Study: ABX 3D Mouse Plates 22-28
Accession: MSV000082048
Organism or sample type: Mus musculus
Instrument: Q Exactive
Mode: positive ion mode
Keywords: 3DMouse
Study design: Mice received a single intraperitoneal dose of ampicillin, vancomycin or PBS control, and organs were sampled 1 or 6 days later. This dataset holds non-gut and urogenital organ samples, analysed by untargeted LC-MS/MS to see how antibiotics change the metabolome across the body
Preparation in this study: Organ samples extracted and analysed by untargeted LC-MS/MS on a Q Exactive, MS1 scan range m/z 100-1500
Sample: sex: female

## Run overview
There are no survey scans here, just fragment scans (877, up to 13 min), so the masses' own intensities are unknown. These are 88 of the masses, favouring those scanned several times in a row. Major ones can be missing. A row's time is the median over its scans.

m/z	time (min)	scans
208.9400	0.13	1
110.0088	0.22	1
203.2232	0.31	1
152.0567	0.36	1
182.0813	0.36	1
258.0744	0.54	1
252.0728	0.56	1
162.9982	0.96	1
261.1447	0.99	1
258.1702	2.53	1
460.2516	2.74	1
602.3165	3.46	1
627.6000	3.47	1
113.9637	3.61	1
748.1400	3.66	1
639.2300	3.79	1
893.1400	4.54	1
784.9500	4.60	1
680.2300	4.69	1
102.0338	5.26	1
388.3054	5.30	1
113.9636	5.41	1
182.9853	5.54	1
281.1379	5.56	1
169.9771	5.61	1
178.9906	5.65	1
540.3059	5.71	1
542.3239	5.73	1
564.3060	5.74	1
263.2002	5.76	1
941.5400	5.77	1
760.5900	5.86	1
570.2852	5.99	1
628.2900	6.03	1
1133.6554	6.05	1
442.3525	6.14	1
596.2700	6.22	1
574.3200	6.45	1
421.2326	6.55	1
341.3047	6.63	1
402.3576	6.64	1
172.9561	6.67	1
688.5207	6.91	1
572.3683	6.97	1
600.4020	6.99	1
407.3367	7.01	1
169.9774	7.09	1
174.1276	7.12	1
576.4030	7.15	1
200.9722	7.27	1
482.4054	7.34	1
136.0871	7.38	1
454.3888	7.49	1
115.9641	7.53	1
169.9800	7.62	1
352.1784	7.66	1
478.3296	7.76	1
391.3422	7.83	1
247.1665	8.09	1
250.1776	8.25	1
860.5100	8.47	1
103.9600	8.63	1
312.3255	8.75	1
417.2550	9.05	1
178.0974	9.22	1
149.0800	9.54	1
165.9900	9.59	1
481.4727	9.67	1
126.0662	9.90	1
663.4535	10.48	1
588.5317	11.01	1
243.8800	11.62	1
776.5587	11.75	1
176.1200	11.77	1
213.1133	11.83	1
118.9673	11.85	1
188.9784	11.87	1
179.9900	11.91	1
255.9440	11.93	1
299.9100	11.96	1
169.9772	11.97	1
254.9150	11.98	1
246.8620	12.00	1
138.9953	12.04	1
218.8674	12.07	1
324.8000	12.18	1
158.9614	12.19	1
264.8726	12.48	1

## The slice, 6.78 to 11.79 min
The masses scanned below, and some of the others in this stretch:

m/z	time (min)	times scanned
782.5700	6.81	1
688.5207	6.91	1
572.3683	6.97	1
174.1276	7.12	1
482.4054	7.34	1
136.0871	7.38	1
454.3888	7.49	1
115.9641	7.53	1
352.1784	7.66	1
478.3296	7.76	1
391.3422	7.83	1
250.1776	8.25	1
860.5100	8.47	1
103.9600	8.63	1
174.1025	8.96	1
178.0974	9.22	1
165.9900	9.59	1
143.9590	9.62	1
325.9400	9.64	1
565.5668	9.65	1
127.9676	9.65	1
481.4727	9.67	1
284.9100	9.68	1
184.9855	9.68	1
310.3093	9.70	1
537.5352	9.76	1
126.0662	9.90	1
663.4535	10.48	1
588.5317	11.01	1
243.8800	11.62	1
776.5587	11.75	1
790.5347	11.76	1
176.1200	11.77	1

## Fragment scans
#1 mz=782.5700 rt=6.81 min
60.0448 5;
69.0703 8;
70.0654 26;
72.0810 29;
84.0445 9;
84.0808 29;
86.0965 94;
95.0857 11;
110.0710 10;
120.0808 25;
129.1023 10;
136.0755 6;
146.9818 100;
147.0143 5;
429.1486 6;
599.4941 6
Ion formula probably C44H81NO8P+. (p = 0.53).
Annotated peaks: 60.0448: C2H6NO+; 69.0703: C5H9+; 70.0654: C4H8N+; 72.0810: C4H10N+; 84.0445: C4H6NO+; 84.0808: C5H10N+; 86.0965: C5H12N+; 95.0857: C7H11+; 120.0808: C8H10N+; 136.0755: C8H10NO+

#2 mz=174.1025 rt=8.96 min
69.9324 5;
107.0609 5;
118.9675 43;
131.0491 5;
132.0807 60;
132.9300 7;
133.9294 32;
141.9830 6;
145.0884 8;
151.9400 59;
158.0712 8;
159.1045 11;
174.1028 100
Fragments with one fitting formula: 158.0712 C9H8N3+, 132.0807 C9H10N+, 107.0609 C6H7N2+. No confident formula. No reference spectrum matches.

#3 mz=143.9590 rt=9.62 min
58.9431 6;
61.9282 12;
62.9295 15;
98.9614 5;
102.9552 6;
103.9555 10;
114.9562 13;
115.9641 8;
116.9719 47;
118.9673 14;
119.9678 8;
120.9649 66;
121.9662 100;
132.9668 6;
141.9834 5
Likely inorganic or metal-containing ion. (p = 0.80)

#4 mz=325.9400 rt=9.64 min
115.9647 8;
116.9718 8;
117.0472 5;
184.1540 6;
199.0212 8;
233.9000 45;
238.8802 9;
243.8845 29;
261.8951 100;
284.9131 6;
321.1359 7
Likely inorganic or metal-containing ion. (p = 0.80)

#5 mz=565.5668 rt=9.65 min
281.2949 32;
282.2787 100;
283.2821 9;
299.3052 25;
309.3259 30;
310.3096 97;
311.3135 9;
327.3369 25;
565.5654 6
Likely N-[2-(hexadecanoylamino)ethyl]octadecanamide, CCCCCCCCCCCCCCCCCC(=O)NCCNC(=O)CCCCCCCCCCCCCCC or a close isomer (C36H72N2O2, [M+H]+). (p = 0.73). Class: Fatty Acyls.
Annotated peaks: 281.2949: C18H37N2+; 282.2787: C18H36NO+; 299.3052: C18H39N2O+; 309.3259: C20H41N2+; 310.3096: C20H40NO+; 327.3369: C20H43N2O+; 565.5654: C36H73N2O2+ precursor

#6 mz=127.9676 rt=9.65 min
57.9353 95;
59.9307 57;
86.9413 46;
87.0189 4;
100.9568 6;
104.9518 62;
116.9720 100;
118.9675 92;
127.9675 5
Likely inorganic or metal-containing ion. (p = 0.80)

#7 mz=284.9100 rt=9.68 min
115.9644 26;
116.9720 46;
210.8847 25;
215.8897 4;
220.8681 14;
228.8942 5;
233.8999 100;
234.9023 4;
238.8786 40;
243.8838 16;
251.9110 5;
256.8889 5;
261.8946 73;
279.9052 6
Likely inorganic or metal-containing ion. (p = 0.80)

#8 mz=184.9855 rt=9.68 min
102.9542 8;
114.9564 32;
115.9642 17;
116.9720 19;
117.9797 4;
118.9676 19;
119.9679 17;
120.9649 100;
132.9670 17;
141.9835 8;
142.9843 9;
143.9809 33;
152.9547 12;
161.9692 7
Likely inorganic or metal-containing ion. (p = 0.80)

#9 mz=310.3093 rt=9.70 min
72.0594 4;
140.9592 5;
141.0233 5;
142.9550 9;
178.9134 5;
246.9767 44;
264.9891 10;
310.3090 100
Ion formula C20H40NO+; adduct and structure open. May be an in-source fragment.

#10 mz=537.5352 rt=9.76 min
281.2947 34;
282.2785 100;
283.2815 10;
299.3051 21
[M+H]+ of C34H68N2O2; a weak lead is N-[2-(hexadecanoylamino)ethyl]hexadecanamide, CCCCCCCCCCCCCCCC(=O)NCCNC(=O)CCCCCCCCCCCCCCC or something close to it. (p = 0.68). Class: Fatty Acyls.
Annotated peaks: 281.2947: C18H37N2+; 282.2785: C18H36NO+; 299.3051: C18H39N2O+

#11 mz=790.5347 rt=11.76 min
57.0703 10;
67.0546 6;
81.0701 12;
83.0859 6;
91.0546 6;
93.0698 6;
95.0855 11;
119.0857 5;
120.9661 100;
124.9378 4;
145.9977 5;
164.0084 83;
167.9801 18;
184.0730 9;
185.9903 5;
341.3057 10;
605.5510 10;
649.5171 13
Ion formula probably C43H78NNaO8P+. (p = 0.58). Class: Glycerophospholipids.
Annotated peaks: 57.0703: C4H9+; 67.0546: C5H7+; 81.0701: C6H9+; 83.0859: C6H11+; 91.0546: C7H7+; 93.0698: C7H9+; 95.0855: C7H11+; 119.0857: C9H11+; 145.9977: C2H6NNaO3P+; 164.0084: C2H8NNaO4P+; 341.3057: C21H41O3+; 605.5510: C39H73O4+

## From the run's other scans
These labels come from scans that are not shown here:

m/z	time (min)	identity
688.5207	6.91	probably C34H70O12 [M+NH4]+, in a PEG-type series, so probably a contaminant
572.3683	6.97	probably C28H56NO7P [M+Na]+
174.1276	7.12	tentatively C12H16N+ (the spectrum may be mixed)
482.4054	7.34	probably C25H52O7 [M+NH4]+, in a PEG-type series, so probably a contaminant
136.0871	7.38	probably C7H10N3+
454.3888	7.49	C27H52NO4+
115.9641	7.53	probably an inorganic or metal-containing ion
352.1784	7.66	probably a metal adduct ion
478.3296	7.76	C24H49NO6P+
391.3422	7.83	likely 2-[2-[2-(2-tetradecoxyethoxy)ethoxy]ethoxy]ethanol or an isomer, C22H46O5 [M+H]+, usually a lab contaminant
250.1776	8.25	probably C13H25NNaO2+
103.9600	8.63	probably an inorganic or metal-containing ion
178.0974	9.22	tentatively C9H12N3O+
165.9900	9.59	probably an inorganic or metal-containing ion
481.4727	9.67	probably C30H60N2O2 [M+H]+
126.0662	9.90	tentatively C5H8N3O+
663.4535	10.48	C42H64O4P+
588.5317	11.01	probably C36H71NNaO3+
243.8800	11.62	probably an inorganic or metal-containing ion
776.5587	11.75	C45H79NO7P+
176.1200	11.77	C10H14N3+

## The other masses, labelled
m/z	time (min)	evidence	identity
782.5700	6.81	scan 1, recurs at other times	tentatively C44H81NO8P+ (perhaps background, or a peak's tail)
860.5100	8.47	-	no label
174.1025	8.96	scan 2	no label
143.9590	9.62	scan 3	probably an inorganic or metal-containing ion
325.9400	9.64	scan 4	probably an inorganic or metal-containing ion
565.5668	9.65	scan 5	likely N-[2-(hexadecanoylamino)ethyl]octadecanamide or an isomer, C36H72N2O2 [M+H]+, usually a lab contaminant
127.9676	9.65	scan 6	probably an inorganic or metal-containing ion
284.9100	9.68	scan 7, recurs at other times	probably an inorganic or metal-containing ion (perhaps background, or a peak's tail)
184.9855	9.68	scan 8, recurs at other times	probably an inorganic or metal-containing ion (perhaps background, or a peak's tail)
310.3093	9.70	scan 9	probably C20H40NO+
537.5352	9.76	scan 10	tentatively N-[2-(hexadecanoylamino)ethyl]hexadecanamide or an isomer, C34H68N2O2 [M+H]+, usually a lab contaminant
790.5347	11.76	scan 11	tentatively C43H78NNaO8P+